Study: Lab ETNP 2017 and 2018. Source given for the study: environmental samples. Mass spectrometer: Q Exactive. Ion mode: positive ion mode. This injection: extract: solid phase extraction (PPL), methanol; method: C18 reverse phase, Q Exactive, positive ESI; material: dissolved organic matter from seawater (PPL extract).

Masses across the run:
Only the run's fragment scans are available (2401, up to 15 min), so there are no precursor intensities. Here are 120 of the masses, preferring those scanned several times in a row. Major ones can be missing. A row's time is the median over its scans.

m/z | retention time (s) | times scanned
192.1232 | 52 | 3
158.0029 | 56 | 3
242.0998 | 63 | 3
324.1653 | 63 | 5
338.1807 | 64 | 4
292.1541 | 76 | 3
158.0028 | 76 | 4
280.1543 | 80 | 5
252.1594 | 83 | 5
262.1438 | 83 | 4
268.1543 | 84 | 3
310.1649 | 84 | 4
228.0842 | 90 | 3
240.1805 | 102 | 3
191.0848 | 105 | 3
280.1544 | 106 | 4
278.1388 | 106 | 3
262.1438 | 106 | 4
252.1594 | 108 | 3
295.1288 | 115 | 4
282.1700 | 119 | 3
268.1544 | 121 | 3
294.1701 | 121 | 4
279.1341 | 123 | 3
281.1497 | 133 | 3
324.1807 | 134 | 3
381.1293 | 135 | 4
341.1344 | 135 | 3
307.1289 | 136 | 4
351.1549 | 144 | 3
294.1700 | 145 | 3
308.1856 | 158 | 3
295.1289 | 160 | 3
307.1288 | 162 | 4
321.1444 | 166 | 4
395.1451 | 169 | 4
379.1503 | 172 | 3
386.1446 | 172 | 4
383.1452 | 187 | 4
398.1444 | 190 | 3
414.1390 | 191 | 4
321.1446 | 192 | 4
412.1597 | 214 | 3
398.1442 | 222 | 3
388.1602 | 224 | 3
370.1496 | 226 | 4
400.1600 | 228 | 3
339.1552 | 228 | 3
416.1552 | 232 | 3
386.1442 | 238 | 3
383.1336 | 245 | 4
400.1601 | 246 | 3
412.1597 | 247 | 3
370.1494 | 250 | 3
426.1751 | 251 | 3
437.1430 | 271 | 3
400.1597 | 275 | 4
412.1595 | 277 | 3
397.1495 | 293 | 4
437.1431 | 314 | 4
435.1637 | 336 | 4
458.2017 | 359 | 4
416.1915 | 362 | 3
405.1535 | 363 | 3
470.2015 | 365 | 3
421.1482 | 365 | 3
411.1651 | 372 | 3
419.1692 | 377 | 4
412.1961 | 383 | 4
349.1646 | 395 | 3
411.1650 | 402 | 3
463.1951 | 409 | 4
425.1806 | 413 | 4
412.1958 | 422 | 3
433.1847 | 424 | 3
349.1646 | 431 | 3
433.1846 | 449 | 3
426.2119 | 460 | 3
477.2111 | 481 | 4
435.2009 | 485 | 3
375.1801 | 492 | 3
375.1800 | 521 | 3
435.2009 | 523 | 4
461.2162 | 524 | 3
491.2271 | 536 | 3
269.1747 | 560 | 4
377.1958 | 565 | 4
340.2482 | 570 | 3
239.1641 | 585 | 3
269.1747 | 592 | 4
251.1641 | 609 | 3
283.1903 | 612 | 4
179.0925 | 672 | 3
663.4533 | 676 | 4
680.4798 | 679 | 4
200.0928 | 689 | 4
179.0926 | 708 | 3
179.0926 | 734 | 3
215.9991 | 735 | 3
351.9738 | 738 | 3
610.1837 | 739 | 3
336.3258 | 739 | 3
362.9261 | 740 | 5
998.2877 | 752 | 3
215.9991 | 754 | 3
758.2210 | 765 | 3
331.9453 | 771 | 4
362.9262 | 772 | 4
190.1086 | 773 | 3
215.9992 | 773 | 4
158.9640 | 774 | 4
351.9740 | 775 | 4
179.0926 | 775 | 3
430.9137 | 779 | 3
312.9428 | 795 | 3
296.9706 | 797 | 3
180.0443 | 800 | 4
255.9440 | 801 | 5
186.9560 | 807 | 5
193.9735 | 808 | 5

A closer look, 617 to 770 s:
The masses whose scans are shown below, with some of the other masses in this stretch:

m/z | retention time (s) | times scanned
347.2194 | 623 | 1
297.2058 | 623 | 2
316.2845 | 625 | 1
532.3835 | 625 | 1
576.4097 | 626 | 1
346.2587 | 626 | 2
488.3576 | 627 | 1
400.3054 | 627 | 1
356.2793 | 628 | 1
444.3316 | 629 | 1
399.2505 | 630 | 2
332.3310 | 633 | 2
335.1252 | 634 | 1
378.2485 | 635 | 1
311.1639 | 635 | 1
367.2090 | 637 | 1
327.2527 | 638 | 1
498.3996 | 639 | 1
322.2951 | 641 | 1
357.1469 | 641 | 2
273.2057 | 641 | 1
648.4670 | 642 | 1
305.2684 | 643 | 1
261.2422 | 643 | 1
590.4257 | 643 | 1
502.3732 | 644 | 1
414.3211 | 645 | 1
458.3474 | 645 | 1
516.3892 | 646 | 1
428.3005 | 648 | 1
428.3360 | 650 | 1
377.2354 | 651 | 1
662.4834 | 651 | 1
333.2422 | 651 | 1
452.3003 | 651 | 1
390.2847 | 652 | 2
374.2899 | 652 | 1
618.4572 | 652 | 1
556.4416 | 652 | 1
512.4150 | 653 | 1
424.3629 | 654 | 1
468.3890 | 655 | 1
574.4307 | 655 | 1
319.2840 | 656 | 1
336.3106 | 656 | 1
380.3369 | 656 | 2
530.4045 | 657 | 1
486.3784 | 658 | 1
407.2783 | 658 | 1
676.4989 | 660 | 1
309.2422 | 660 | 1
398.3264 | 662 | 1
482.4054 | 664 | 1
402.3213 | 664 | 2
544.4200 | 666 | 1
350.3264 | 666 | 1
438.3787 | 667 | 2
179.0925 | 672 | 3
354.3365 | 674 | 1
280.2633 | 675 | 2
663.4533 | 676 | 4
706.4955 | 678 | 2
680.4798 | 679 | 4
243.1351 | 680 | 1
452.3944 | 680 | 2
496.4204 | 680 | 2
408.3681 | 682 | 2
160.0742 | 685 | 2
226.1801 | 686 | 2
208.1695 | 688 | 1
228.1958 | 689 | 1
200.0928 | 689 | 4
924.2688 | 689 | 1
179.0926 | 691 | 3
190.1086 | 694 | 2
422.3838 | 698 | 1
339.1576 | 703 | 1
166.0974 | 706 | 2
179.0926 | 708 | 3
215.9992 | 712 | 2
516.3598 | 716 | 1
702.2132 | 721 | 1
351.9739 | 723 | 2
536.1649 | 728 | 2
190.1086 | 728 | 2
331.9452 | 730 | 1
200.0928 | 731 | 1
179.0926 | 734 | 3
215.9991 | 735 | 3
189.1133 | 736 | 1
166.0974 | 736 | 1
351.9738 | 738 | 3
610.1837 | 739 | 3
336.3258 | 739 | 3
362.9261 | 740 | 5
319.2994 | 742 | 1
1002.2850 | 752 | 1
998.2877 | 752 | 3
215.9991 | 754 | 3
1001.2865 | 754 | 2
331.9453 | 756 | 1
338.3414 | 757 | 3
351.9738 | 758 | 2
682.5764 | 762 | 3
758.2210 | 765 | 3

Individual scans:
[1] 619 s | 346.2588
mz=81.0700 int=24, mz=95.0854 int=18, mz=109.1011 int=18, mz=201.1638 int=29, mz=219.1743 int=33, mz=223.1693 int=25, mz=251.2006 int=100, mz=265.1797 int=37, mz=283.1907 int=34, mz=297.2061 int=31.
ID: Ion C18H36NO5+, likely [M+NH4]+ of C18H32O5; structure open.
Peak assignments: 81.0700 C6H9+ | 95.0854 C7H11+ | 109.1011 C8H13+ | 201.1638 C15H21+ | 219.1743 C15H23O+ | 251.2006 C16H27O2+ | 265.1797 C16H25O3+ | 283.1907 C16H27O4+ | 297.2061 C17H29O4+

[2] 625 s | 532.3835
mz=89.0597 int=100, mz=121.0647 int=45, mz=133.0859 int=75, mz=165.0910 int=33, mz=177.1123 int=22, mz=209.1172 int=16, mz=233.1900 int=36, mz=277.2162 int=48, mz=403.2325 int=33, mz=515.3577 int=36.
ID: Likely CC(C)(C)CC(C)(C)c1ccc(OCCOCCOCCOCCOCCOCCOCCO)cc1 (C28H50O8, [M+NH4]+). Class: Benzene and substituted derivatives.
Possible structures for C28H50O8 [M+NH4]+ (probability): CC(C)(C)CC(C)(C)c1ccc(OCCOCCOCCOCCOCCOCCOCCO)cc1, p=78% | none of these, p=22%
Peak assignments: 121.0647 C8H9O+ | 165.0910 C10H13O2+ | 209.1172 C12H17O3+ | 233.1900 C16H25O+ | 277.2162 C18H29O2+ | 403.2325 C20H35O8+ | 515.3577 C28H51O8+

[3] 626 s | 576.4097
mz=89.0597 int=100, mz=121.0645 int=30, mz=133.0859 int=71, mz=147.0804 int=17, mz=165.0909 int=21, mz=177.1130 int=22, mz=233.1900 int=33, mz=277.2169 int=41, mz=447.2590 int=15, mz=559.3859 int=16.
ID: [M+NH4]+ of C30H54O9; best candidate, uncertain: Anapoe-X-114, CC(C)(C)CC(C)(C)c1ccc(OCCOCCOCCOCCOCCOCCOCCOCCO)cc1.
Possible structures for C30H54O9 [M+NH4]+ (probability): Anapoe-X-114, CC(C)(C)CC(C)(C)c1ccc(OCCOCCOCCOCCOCCOCCOCCOCCO)cc1, p=51% | CCCCCCCCc1ccc(OCCOCCOCCOCCOCCOCCOCCOCCO)cc1, p=11% | none of these, p=38%
Peak assignments: 89.0597 C4H9O2+ | 121.0645 C8H9O+ | 133.0859 C6H13O3+ | 147.0804 C10H11O+ | 165.0909 C10H13O2+ | 177.1130 C8H17O4+ | 233.1900 C16H25O+ | 277.2169 C18H29O2+ | 447.2590 C22H39O9+

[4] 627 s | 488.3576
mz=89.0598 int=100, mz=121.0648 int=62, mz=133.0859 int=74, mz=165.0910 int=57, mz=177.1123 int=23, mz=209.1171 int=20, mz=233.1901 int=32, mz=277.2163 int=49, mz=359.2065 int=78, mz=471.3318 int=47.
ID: Likely CC(C)(C)CC(C)(C)c1ccc(OCCOCCOCCOCCOCCOCCO)cc1 (C26H46O7, [M+NH4]+). Class: Benzene and substituted derivatives.
Possible structures for C26H46O7 [M+NH4]+ (probability): CC(C)(C)CC(C)(C)c1ccc(OCCOCCOCCOCCOCCOCCO)cc1, p=78% | none of these, p=22%
Peak assignments: 121.0648 C8H9O+ | 165.0910 C10H13O2+ | 209.1171 C12H17O3+ | 233.1901 C16H25O+ | 359.2065 C18H31O7+ | 471.3318 C26H47O7+

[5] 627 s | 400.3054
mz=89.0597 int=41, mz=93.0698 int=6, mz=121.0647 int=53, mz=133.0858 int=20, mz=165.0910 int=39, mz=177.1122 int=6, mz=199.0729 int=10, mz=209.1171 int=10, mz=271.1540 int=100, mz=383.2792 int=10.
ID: [M+NH4]+ of C22H38O5; a weak lead is Triton X-45(n=4), CC(C)(C)CC(C)(C)c1ccc(OCCOCCOCCOCCO)cc1 or something close to it.
Possible structures for C22H38O5 [M+NH4]+ (probability): Triton X-45(n=4), CC(C)(C)CC(C)(C)c1ccc(OCCOCCOCCOCCO)cc1, p=35% | none of these, p=65%
Peak assignments: 93.0698 C7H9+ | 121.0647 C8H9O+ | 165.0910 C10H13O2+ | 209.1171 C12H17O3+ | 271.1540 C14H23O5+ | 383.2792 C22H39O5+

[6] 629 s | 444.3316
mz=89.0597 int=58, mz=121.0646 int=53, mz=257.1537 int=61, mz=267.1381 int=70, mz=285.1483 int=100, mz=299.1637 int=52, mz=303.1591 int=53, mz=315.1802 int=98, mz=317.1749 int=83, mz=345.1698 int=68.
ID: The ion is C24H46NO6+. A better scan would help confirm this. Some main peaks are unassigned, so the spectrum may be mixed.

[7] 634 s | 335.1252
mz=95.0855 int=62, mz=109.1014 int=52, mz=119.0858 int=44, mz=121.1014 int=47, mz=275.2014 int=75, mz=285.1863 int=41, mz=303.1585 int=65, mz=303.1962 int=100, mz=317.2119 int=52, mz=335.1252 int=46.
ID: The ion is C19H20NaO4+. Another ion of the same compound would help confirm this.
Peak assignments: 95.0855 C7H11+ | 109.1014 C8H13+ | 119.0858 C9H11+ | 121.1014 C9H13+ | 335.1252 C19H20NaO4+ (precursor)

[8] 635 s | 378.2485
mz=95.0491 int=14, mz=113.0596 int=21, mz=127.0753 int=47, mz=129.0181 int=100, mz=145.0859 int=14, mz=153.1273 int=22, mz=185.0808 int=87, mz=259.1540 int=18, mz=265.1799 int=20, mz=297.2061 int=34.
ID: [M+NH4]+ of C18H32O7; a weak lead is Tributyl citrate, CCCCOC(=O)CC(O)(CC(=O)OCCCC)C(=O)OCCCC or something close to it.
Peak assignments: 95.0491 C6H7O+ | 113.0596 C6H9O2+ | 127.0753 C7H11O2+ | 129.0181 C5H5O4+ | 145.0859 C7H13O3+ | 153.1273 C10H17O+ | 185.0808 C9H13O4+ | 259.1540 C13H23O5+ | 265.1799 C16H25O3+ | 297.2061 C17H29O4+

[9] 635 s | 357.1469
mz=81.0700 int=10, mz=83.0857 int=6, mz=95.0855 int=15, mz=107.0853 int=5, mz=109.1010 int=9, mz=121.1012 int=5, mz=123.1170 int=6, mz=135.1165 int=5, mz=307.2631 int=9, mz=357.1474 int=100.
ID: By mass alone: 135.1165 C10H15+, 123.1170 C9H15+, 121.1012 C9H13+, 109.1010 C8H13+, 107.0853 C8H11+, 95.0855 C7H11+, 83.0857 C6H11+, 81.0700 C6H9+.

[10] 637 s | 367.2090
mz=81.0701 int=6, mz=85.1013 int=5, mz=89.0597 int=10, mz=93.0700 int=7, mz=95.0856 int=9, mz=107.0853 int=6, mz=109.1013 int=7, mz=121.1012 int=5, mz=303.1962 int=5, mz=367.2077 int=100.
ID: Ion formula probably C18H32NaO6+. Another ion of the same compound would help confirm this.
Peak assignments: 81.0701 C6H9+ | 85.1013 C6H13+ | 89.0597 C4H9O2+ | 93.0700 C7H9+ | 95.0856 C7H11+ | 107.0853 C8H11+ | 109.1013 C8H13+ | 121.1012 C9H13+ | 367.2077 C18H32NaO6+ (precursor)

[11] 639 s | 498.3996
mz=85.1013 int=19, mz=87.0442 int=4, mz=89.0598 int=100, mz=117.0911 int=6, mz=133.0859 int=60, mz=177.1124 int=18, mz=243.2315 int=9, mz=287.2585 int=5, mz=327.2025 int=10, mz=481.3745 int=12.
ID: [M+NH4]+ of C25H52O8; a weak lead is CCCCCCCCCCCOCCOCCOCCOCCOCCOCCOCCO or something close to it. Class: Organooxygen compounds.
Peak assignments: 85.1013 C6H13+ | 87.0442 C4H7O2+ | 89.0598 C4H9O2+ | 117.0911 C6H13O2+ | 133.0859 C6H13O3+ | 177.1124 C8H17O4+ | 243.2315 C15H31O2+ | 481.3745 C25H53O8+

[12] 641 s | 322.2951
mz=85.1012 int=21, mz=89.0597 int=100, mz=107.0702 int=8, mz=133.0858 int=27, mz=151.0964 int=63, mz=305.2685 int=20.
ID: [M+NH4]+ of C17H36O4; a weak lead is 2-[2-(2-undecoxyethoxy)ethoxy]ethanol, CCCCCCCCCCCOCCOCCOCCO or something close to it. Class: Organooxygen compounds.
Peak assignments: 85.1012 C6H13+ | 107.0702 C4H11O3+ | 151.0964 C6H15O4+ | 305.2685 C17H37O4+

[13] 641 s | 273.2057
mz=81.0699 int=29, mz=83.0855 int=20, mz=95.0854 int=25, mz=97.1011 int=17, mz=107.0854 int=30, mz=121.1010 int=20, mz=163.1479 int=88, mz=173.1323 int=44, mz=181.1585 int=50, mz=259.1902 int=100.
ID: Ion C15H29O4+, likely [M+H]+ of C15H28O4; structure open. Class: Fatty Acyls.
Possible structures for C15H28O4 [M+H]+ (probability): Dimethyl brassylate, COC(=O)CCCCCCCCCCCC(=O)OC, p=15% | none of these, p=85%
Peak assignments: 81.0699 C6H9+ | 83.0855 C6H11+ | 95.0854 C7H11+ | 97.1011 C7H13+ | 107.0854 C8H11+ | 121.1010 C9H13+ | 163.1479 C12H19+ | 173.1323 C13H17+ | 181.1585 C12H21O+ | 259.1902 C14H27O4+

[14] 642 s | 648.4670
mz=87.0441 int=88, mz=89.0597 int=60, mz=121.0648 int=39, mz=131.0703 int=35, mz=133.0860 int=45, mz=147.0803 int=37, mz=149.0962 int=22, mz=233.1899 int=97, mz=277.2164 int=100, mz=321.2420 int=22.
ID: Ion C34H66NO10+, likely [M+NH4]+ of C34H62O10; structure open.
Peak assignments: 87.0441 C4H7O2+ | 121.0648 C8H9O+ | 131.0703 C6H11O3+ | 147.0803 C10H11O+ | 149.0962 C10H13O+ | 233.1899 C16H25O+ | 277.2164 C18H29O2+ | 321.2420 C20H33O3+

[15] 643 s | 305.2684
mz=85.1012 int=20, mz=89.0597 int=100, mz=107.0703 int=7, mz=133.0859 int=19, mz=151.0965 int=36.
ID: Elutes with scan 12, and the two masses fit one molecule, C17H36O4, as [M+NH4]+ there and [M+H]+ here. [M+H]+ of C17H36O4; probably 2-[2-(2-undecoxyethoxy)ethoxy]ethanol, CCCCCCCCCCCOCCOCCOCCO or a near isomer. Class: Organooxygen compounds.
Peak assignments: 85.1012 C6H13+ | 107.0703 C4H11O3+ | 151.0965 C6H15O4+

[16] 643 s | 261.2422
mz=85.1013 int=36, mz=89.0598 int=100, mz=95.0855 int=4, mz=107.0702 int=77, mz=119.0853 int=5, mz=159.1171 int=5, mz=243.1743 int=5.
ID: [M+H]+ of C15H32O3; a weak lead is 2-(2-undecoxyethoxy)ethanol, CCCCCCCCCCCOCCOCCO or something close to it. Class: Organooxygen compounds.
Peak assignments: 85.1013 C6H13+ | 95.0855 C7H11+ | 107.0702 C4H11O3+

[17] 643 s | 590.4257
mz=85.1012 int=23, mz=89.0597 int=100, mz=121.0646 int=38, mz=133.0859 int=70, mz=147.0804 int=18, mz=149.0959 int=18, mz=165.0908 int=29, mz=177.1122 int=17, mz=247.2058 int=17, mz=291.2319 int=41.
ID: [M+NH4]+ of C31H56O9; a weak lead is CCCCCCCCCc1ccc(OCCOCCOCCOCCOCCOCCOCCOCCO)cc1 or something close to it. Class: Phenol ethers.
Possible structures for C31H56O9 [M+NH4]+ (probability): CCCCCCCCCc1ccc(OCCOCCOCCOCCOCCOCCOCCOCCO)cc1, p=30% | CCCCCCC(C)(C)c1ccc(OCCOCCOCCOCCOCCOCCOCCOCCO)cc1, p=20% | none of these, p=50%
Peak assignments: 85.1012 C6H13+ | 121.0646 C8H9O+ | 147.0804 C10H11O+ | 149.0959 C10H13O+ | 165.0908 C10H13O2+ | 247.2058 C17H27O+ | 291.2319 C19H31O2+

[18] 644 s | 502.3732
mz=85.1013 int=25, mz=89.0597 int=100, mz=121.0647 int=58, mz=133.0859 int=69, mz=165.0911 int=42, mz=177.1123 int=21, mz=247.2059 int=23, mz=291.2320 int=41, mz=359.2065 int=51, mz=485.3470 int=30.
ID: Ion C27H52NO7+, likely [M+NH4]+ of C27H48O7; structure open. Class: Benzene and substituted derivatives.
Possible structures for C27H48O7 [M+NH4]+ (probability): CCCCCCC(C)(C)c1ccc(OCCOCCOCCOCCOCCOCCO)cc1, p=21% | CCCCCCCCCc1ccc(OCCOCCOCCOCCOCCOCCO)cc1, p=14% | none of these, p=65%
Peak assignments: 85.1013 C6H13+ | 121.0647 C8H9O+ | 165.0911 C10H13O2+ | 247.2059 C17H27O+ | 359.2065 C18H31O7+ | 485.3470 C27H49O7+

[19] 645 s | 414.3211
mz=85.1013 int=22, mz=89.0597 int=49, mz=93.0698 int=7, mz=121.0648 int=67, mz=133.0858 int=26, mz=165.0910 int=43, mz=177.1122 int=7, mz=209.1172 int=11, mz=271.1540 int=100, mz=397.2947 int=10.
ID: Ion C23H44NO5+, likely [M+NH4]+ of C23H40O5; structure open.
Peak assignments: 85.1013 C6H13+ | 93.0698 C7H9+ | 121.0648 C8H9O+ | 165.0910 C10H13O2+ | 209.1172 C12H17O3+ | 271.1540 C14H23O5+ | 397.2947 C23H41O5+

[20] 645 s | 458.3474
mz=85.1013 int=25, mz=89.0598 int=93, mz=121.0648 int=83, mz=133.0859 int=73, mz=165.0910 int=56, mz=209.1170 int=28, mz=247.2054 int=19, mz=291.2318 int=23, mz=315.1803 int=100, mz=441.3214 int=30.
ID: Ion C25H48NO6+, likely [M+NH4]+ of C25H44O6; structure open. Class: Benzene and substituted derivatives.
Possible structures for C25H44O6 [M+NH4]+ (probability): CCCCCCC(C)(C)c1ccc(OCCOCCOCCOCCOCCO)cc1, p=28% | CCCCCCCCCc1ccc(OCCOCCOCCOCCOCCO)cc1, p=14% | none of these, p=58%
Peak assignments: 85.1013 C6H13+ | 121.0648 C8H9O+ | 165.0910 C10H13O2+ | 209.1170 C12H17O3+ | 247.2054 C17H27O+ | 315.1803 C16H27O6+ | 441.3214 C25H45O6+

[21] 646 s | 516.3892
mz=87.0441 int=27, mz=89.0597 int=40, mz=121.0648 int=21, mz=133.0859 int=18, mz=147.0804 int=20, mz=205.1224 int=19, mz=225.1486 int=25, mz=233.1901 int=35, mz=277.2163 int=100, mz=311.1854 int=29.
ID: Ion C28H54NO7+, likely [M+NH4]+ of C28H50O7; structure open.
Possible structures for C28H50O7 [M+NH4]+ (probability): CCOCCOCCOCCOCCOCCOCCOc1ccc(C(C)(C)CC(C)(C)C)cc1 (in silico), p=7% | CCCCCCCCCCc1ccc(OCCOCCOCCOCCOCCOCCO)cc1, p=4% | none of these, p=89%
Peak assignments: 87.0441 C4H7O2+ | 121.0648 C8H9O+ | 147.0804 C10H11O+ | 205.1224 C13H17O2+ | 225.1486 C13H21O3+ | 233.1901 C16H25O+ | 277.2163 C18H29O2+

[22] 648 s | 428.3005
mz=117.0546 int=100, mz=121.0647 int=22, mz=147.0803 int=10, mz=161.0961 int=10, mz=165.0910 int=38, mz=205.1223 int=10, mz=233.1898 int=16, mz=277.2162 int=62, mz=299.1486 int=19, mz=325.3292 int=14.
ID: Ion C23H42NO6+, likely [M+NH4]+ of C23H38O6; structure open. Class: Benzene and substituted derivatives.
Possible structures for C23H38O6 [M+NH4]+ (probability): COC(=O)COCCOCCOCCOc1ccc(C(C)(C)CC(C)(C)C)cc1 (in silico), p=20% | CCCCCCCCc1ccc(OCCOCCOCCOCC(=O)OC)cc1, p=4% | none of these, p=76%
Peak assignments: 117.0546 C5H9O3+ | 121.0647 C8H9O+ | 147.0803 C10H11O+ | 161.0961 C11H13O+ | 165.0910 C10H13O2+ | 205.1223 C13H17O2+ | 233.1898 C16H25O+ | 277.2162 C18H29O2+ | 299.1486 C15H23O6+

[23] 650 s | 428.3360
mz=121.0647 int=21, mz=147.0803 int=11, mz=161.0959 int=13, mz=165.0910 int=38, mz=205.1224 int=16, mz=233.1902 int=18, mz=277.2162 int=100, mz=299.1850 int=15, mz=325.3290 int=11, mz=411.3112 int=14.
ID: Ion C24H46NO5+, likely [M+NH4]+ of C24H42O5; structure open. A better scan would help confirm this.
Peak assignments: 121.0647 C8H9O+ | 147.0803 C10H11O+ | 161.0959 C11H13O+ | 165.0910 C10H13O2+ | 205.1224 C13H17O2+ | 233.1902 C16H25O+ | 299.1850 C16H27O5+ | 411.3112 C24H43O5+

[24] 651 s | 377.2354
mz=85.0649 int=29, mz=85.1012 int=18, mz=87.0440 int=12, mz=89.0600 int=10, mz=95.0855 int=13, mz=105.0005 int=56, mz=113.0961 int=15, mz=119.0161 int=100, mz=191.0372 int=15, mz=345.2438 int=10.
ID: Ion C19H37O5S+, likely [M+H]+ of C19H36O5S; structure open. Class: Carboxylic acids and derivatives. A better scan would help confirm this.
Peak assignments: 85.0649 C5H9O+ | 85.1012 C6H13+ | 87.0440 C4H7O2+ | 95.0855 C7H11+ | 105.0005 C3H5O2S+ | 113.0961 C7H13O+ | 119.0161 C4H7O2S+ | 191.0372 C7H11O4S+

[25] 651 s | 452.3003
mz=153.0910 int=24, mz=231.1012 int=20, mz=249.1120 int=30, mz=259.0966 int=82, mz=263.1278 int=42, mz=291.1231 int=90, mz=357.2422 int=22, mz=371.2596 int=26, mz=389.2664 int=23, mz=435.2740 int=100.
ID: Ion C25H42NO6+, likely [M+NH4]+ of C25H38O6; structure open.
Peak assignments: 153.0910 C9H13O2+ | 231.1012 C14H15O3+ | 249.1120 C14H17O4+ | 263.1278 C15H19O4+ | 357.2422 C23H33O3+ | 435.2740 C25H39O6+

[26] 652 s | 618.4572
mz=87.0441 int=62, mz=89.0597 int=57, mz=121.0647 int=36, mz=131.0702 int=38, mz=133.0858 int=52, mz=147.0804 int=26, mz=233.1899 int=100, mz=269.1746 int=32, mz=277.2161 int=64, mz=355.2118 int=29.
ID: Ion C33H64NO9+, likely [M+NH4]+ of C33H60O9; structure open.
Peak assignments: 87.0441 C4H7O2+ | 121.0647 C8H9O+ | 131.0702 C6H11O3+ | 147.0804 C10H11O+ | 233.1899 C16H25O+ | 269.1746 C15H25O4+ | 277.2161 C18H29O2+

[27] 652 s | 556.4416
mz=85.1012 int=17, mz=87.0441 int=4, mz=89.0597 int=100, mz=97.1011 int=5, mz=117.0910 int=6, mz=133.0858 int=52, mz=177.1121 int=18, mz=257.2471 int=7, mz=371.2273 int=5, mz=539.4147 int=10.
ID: [M+NH4]+ of C28H58O9; a weak lead is Octaethylene glycol monododecyl ether, CCCCCCCCCCCCOCCOCCOCCOCCOCCOCCOCCOCCO or something close to it. Class: Organooxygen compounds.
Peak assignments: 85.1012 C6H13+ | 87.0441 C4H7O2+ | 89.0597 C4H9O2+ | 97.1011 C7H13+ | 117.0910 C6H13O2+ | 133.0858 C6H13O3+ | 177.1121 C8H17O4+ | 257.2471 C16H33O2+ | 371.2273 C16H35O9+ | 539.4147 C28H59O9+

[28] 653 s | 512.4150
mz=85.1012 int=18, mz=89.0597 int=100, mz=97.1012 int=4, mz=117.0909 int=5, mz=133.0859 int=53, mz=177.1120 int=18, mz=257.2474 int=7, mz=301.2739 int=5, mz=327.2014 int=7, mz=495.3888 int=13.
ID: [M+NH4]+ of C26H54O8; probably Dodecylheptaglycol, CCCCCCCCCCCCOCCOCCOCCOCCOCCOCCOCCO or a near isomer. Class: Organooxygen compounds.
Peak assignments: 85.1012 C6H13+ | 89.0597 C4H9O2+ | 97.1012 C7H13+ | 117.0909 C6H13O2+ | 133.0859 C6H13O3+ | 177.1120 C8H17O4+ | 257.2474 C16H33O2+ | 327.2014 C14H31O8+ | 495.3888 C26H55O8+

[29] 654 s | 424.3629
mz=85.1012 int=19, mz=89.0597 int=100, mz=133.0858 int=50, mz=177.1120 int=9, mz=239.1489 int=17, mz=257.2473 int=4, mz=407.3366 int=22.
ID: [M+NH4]+ of C22H46O6; probably Laureth-5, CCCCCCCCCCCCOCCOCCOCCOCCOCCO or a near isomer. Class: Organooxygen compounds.
Peak assignments: 85.1012 C6H13+ | 239.1489 C10H23O6+ | 407.3366 C22H47O6+

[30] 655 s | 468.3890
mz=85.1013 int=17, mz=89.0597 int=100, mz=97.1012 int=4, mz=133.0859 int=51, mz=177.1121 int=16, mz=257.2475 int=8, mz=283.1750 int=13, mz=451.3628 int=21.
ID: Ion C24H54NO7+, likely [M+NH4]+ of C24H50O7; structure open. Class: Organooxygen compounds.
Possible structures for C24H50O7 [M+NH4]+ (probability): Hexaethylene glycol monododecyl ether, CCCCCCCCCCCCOCCOCCOCCOCCOCCOCCO, p=38% | CCCCCCCCCCC(C)OCCOCCOCCOCCOCCOCCO (in silico), p=5% | none of these, p=57%
Peak assignments: 85.1013 C6H13+ | 97.1012 C7H13+ | 257.2475 C16H33O2+ | 283.1750 C12H27O7+ | 451.3628 C24H51O7+

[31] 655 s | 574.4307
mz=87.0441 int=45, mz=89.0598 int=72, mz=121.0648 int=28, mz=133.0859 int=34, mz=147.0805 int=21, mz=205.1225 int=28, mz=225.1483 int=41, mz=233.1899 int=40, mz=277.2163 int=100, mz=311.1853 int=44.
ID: Ion C31H60NO8+, likely [M+NH4]+ of C31H56O8; structure open.
Peak assignments: 87.0441 C4H7O2+ | 121.0648 C8H9O+ | 147.0805 C10H11O+ | 205.1225 C13H17O2+ | 225.1483 C13H21O3+ | 233.1899 C16H25O+ | 277.2163 C18H29O2+ | 311.1853 C17H27O5+

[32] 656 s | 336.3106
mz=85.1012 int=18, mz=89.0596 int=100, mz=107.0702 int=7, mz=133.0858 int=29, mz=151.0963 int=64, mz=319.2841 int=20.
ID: [M+NH4]+ of C18H38O4; probably Triethylene Glycol Monododecyl Ether, CCCCCCCCCCCCOCCOCCOCCO or a near isomer. Class: Organooxygen compounds.
Peak assignments: 85.1012 C6H13+ | 107.0702 C4H11O3+ | 151.0963 C6H15O4+ | 319.2841 C18H39O4+

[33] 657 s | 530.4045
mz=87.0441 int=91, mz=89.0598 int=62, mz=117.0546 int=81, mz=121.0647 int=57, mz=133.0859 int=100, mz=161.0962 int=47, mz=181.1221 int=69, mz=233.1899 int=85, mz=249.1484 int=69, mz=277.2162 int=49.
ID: Ion C29H56NO7+, likely [M+NH4]+ of C29H52O7; structure open.
Peak assignments: 87.0441 C4H7O2+ | 117.0546 C5H9O3+ | 121.0647 C8H9O+ | 161.0962 C11H13O+ | 181.1221 C11H17O2+ | 233.1899 C16H25O+ | 249.1484 C15H21O3+ | 277.2162 C18H29O2+

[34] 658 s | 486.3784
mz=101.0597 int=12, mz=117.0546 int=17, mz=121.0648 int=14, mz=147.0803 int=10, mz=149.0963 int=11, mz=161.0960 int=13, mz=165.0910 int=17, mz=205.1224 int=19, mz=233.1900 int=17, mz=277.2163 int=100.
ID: Ion C27H52NO6+, likely [M+NH4]+ of C27H48O6; structure open. A better scan would help confirm this.
Peak assignments: 101.0597 C5H9O2+ | 117.0546 C5H9O3+ | 121.0648 C8H9O+ | 147.0803 C10H11O+ | 149.0963 C10H13O+ | 161.0960 C11H13O+ | 165.0910 C10H13O2+ | 205.1224 C13H17O2+ | 233.1900 C16H25O+

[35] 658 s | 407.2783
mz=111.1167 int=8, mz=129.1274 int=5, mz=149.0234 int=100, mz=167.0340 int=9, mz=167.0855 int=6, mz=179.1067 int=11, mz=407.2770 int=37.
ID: Ion C24H39O5+, likely [M+H]+ of C24H38O5; structure open.
Peak assignments: 111.1167 C8H15+ | 129.1274 C8H17O+ | 149.0234 C8H5O3+ | 167.0340 C8H7O4+ | 167.0855 C13H11+ | 179.1067 C11H15O2+ | 407.2770 C24H39O5+ (precursor)

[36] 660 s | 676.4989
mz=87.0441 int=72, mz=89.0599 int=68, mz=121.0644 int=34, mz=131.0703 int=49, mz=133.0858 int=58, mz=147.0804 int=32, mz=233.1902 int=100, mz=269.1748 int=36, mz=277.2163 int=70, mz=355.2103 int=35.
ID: Ion C36H70NO10+, likely [M+NH4]+ of C36H66O10; structure open.
Possible structures for C36H66O10 [M+NH4]+ (probability): CCCCCCCCCCCCc1ccc(OCCOCCOCCOCCOCCOCCOCCOCCOCCO)cc1, p=7% | CCCCOCCOCCOCCOCCOCCOCCOCCOCCOCCOc1ccc(C(C)(C)CC(C)(C)C)cc1 (in silico), p=5% | CCCCCCCCc1ccc(OCCOCCOCCOCCOCCOCCOCCOCCOCCOCCCC)cc1, p=4% | none of these, p=84%
Peak assignments: 87.0441 C4H7O2+ | 121.0644 C8H9O+ | 131.0703 C6H11O3+ | 147.0804 C10H11O+ | 233.1902 C16H25O+ | 269.1748 C15H25O4+ | 277.2163 C18H29O2+

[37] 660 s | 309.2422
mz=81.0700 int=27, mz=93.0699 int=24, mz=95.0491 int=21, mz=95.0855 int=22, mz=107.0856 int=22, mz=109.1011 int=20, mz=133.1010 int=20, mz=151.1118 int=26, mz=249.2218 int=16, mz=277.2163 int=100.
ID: Likely the lipid FA 18:3;O methyl ester (C19H32O3, [M+H]+).
Peak assignments: 81.0700 C6H9+ | 93.0699 C7H9+ | 95.0491 C6H7O+ | 95.0855 C7H11+ | 107.0856 C8H11+ | 109.1011 C8H13+ | 133.1010 C10H13+ | 151.1118 C10H15O+ | 249.2218 C17H29O+ | 277.2163 C18H29O2+

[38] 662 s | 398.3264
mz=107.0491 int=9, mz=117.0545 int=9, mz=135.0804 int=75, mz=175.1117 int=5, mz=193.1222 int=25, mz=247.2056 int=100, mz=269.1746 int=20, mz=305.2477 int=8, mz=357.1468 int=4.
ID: Ion C23H44NO4+, likely [M+NH4]+ of C23H40O4; structure open.
Peak assignments: 107.0491 C7H7O+ | 117.0545 C5H9O3+ | 135.0804 C9H11O+ | 175.1117 C12H15O+ | 193.1222 C12H17O2+ | 269.1746 C15H25O4+ | 305.2477 C20H33O2+

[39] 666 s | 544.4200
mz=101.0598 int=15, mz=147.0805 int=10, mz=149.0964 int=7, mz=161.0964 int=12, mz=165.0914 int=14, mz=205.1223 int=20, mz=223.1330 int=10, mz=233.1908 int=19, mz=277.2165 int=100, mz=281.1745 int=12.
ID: Ion C30H58NO7+, likely [M+NH4]+ of C30H54O7; structure open.
Peak assignments: 101.0598 C5H9O2+ | 147.0805 C10H11O+ | 149.0964 C10H13O+ | 161.0964 C11H13O+ | 165.0914 C10H13O2+ | 205.1223 C13H17O2+ | 223.1330 C13H19O3+ | 233.1908 C16H25O+ | 277.2165 C18H29O2+ | 281.1745 C16H25O4+

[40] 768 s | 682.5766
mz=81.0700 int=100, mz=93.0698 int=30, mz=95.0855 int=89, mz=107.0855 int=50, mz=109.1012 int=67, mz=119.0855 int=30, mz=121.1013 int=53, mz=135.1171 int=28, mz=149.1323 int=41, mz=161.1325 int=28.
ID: Candidate ion formulas, none certain: C44H76NO4+, score 0.88. The first would be C44H72O4 as [M+NH4]+. Under C44H76NO4+: assigned product ions: 161.1325 C12H17+, 149.1323 C11H17+, 135.1171 C10H15+, 121.1013 C9H13+, 119.0855 C9H11+, 109.1012 C8H13+, 107.0855 C8H11+, 95.0855 C7H11+, 93.0698 C7H9+, 81.0700 C6H9+.

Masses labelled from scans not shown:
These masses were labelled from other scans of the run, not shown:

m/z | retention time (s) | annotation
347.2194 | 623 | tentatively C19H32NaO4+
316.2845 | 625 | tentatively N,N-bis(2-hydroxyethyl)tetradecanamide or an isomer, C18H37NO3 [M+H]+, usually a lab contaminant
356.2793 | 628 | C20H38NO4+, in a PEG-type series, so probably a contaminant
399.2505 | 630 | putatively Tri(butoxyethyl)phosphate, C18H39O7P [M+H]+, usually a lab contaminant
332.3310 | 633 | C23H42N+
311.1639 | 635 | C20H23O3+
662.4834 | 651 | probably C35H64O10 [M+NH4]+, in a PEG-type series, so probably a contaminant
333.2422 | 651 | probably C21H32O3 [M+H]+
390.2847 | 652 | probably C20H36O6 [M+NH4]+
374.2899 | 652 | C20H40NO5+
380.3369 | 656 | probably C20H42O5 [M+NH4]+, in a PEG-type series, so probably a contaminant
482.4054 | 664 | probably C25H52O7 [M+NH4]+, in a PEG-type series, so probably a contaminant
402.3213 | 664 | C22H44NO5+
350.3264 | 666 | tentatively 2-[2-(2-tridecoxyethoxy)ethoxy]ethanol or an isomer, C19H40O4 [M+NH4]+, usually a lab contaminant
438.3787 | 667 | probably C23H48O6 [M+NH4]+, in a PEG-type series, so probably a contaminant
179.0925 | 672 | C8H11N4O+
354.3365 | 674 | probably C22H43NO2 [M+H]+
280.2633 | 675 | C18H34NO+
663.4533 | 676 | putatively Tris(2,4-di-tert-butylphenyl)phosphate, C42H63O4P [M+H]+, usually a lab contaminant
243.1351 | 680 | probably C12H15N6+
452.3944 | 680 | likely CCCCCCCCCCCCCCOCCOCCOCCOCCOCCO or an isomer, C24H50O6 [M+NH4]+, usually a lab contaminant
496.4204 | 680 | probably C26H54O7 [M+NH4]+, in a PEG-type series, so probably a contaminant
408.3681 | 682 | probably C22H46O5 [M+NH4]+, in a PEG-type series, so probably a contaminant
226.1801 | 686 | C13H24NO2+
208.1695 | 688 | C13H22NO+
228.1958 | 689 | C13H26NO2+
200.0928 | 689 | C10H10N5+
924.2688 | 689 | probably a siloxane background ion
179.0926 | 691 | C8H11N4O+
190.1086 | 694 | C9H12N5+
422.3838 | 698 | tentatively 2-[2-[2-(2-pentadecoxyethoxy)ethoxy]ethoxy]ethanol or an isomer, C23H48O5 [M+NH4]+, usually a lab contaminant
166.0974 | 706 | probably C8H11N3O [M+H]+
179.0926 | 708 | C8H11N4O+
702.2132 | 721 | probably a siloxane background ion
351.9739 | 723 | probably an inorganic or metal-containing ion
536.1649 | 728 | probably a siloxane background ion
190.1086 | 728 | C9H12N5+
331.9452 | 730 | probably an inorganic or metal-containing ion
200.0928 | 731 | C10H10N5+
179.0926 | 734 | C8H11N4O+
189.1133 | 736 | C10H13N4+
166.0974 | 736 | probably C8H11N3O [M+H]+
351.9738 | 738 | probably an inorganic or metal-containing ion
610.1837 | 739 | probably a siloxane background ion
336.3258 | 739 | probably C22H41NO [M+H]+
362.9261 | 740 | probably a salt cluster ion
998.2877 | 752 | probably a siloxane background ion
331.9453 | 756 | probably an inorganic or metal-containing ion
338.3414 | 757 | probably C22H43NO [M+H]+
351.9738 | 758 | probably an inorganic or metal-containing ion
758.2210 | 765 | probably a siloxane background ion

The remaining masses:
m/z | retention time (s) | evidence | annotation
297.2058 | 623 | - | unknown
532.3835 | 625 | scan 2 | likely CC(C)(C)CC(C)(C)c1ccc(OCCOCCOCCOCCOCCOCCOCCO)cc1, C28H50O8 [M+NH4]+, usually a lab contaminant
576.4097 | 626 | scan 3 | tentatively Anapoe-X-114, C30H54O9 [M+NH4]+, usually a lab contaminant
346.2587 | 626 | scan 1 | probably C18H32O5 [M+NH4]+
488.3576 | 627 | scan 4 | likely CC(C)(C)CC(C)(C)c1ccc(OCCOCCOCCOCCOCCOCCO)cc1, C26H46O7 [M+NH4]+, usually a lab contaminant
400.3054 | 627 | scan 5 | tentatively Triton X-45(n=4) or an isomer, C22H38O5 [M+NH4]+, usually a lab contaminant
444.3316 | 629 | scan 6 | probably C24H46NO6+ (the spectrum may be mixed), in a PEG-type series, so probably a contaminant
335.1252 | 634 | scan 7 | probably C19H20NaO4+
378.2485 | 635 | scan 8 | tentatively Tributyl citrate or an isomer, C18H32O7 [M+NH4]+, usually a lab contaminant
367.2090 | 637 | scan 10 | tentatively C18H32NaO6+
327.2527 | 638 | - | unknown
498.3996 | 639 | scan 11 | tentatively CCCCCCCCCCCOCCOCCOCCOCCOCCOCCOCCO or an isomer, C25H52O8 [M+NH4]+, usually a lab contaminant
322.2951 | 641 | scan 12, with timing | probably [M+NH4]+ of the molecule that gives 305.2684 (likely 2-[2-(2-undecoxyethoxy)ethoxy]ethanol or an isomer), usually a lab contaminant
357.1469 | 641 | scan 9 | unknown
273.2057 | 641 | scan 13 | probably C15H28O4 [M+H]+
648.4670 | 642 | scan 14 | probably C34H62O10 [M+NH4]+
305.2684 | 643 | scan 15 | likely 2-[2-(2-undecoxyethoxy)ethoxy]ethanol or an isomer, C17H36O4 [M+H]+, usually a lab contaminant
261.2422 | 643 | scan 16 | tentatively 2-(2-undecoxyethoxy)ethanol or an isomer, C15H32O3 [M+H]+, usually a lab contaminant
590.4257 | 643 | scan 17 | tentatively CCCCCCCCCc1ccc(OCCOCCOCCOCCOCCOCCOCCOCCO)cc1 or an isomer, C31H56O9 [M+NH4]+, usually a lab contaminant
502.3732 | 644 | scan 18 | probably C27H48O7 [M+NH4]+
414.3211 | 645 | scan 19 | probably C23H40O5 [M+NH4]+
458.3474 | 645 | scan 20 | probably C25H44O6 [M+NH4]+
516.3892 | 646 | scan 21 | probably C28H50O7 [M+NH4]+
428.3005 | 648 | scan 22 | probably C23H38O6 [M+NH4]+
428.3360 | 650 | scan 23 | probably C24H42O5 [M+NH4]+
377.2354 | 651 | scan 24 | probably C19H36O5S [M+H]+
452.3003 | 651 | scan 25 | probably C25H38O6 [M+NH4]+
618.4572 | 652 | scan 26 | probably C33H60O9 [M+NH4]+, in a PEG-type series, so probably a contaminant
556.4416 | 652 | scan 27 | tentatively Octaethylene glycol monododecyl ether or an isomer, C28H58O9 [M+NH4]+, usually a lab contaminant
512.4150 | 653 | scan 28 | likely Dodecylheptaglycol or an isomer, C26H54O8 [M+NH4]+, usually a lab contaminant
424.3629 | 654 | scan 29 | likely Laureth-5 or an isomer, C22H46O6 [M+NH4]+, usually a lab contaminant
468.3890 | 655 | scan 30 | probably C24H50O7 [M+NH4]+, in a PEG-type series, so probably a contaminant
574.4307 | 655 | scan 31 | probably C31H56O8 [M+NH4]+, in a PEG-type series, so probably a contaminant
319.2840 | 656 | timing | probably [M+H]+ of the molecule that gives 336.3106 (likely Triethylene Glycol Monododecyl Ether or an isomer), usually a lab contaminant
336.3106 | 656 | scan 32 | likely Triethylene Glycol Monododecyl Ether or an isomer, C18H38O4 [M+NH4]+, usually a lab contaminant
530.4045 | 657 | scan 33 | probably C29H52O7 [M+NH4]+, in a PEG-type series, so probably a contaminant
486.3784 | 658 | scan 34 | probably C27H48O6 [M+NH4]+, in a PEG-type series, so probably a contaminant
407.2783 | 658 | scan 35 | probably C24H38O5 [M+H]+
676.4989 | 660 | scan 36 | probably C36H66O10 [M+NH4]+
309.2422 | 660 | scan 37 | likely FA 18:3;O methyl ester, C19H32O3 [M+H]+
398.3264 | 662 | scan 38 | probably C23H40O4 [M+NH4]+
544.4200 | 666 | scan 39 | probably C30H54O7 [M+NH4]+
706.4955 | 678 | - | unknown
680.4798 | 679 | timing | probably [M+NH4]+ of the molecule that gives 663.4533 (putatively Tris(2,4-di-tert-butylphenyl)phosphate), usually a lab contaminant
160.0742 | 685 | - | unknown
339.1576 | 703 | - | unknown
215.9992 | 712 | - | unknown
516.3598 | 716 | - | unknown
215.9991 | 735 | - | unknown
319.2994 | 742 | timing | probably [M+H-NH3]+ of the molecule that gives 336.3258 (C22H41NO)
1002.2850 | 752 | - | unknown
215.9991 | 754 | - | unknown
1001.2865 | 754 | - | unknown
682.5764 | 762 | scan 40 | unknown

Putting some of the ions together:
- At 643 s, 2 masses probably come from one molecule, likely 2-[2-(2-undecoxyethoxy)ethoxy]ethanol or an isomer (C17H36O4), usually a lab contaminant: 305.2684 [M+H]+ and 322.2951 [M+NH4]+.
- At 656 s, 2 masses probably come from one molecule, likely Triethylene Glycol Monododecyl Ether or an isomer (C18H38O4), usually a lab contaminant: 336.3106 [M+NH4]+ and 319.2840 [M+H]+.
- At 676 s, 2 masses probably come from one molecule, putatively Tris(2,4-di-tert-butylphenyl)phosphate (C42H63O4P), usually a lab contaminant: 663.4533 [M+H]+ and 680.4798 [M+NH4]+.
- At 739 s, 2 masses probably come from one molecule, C22H41NO: 336.3258 [M+H]+ and 319.2994 [M+H-NH3]+.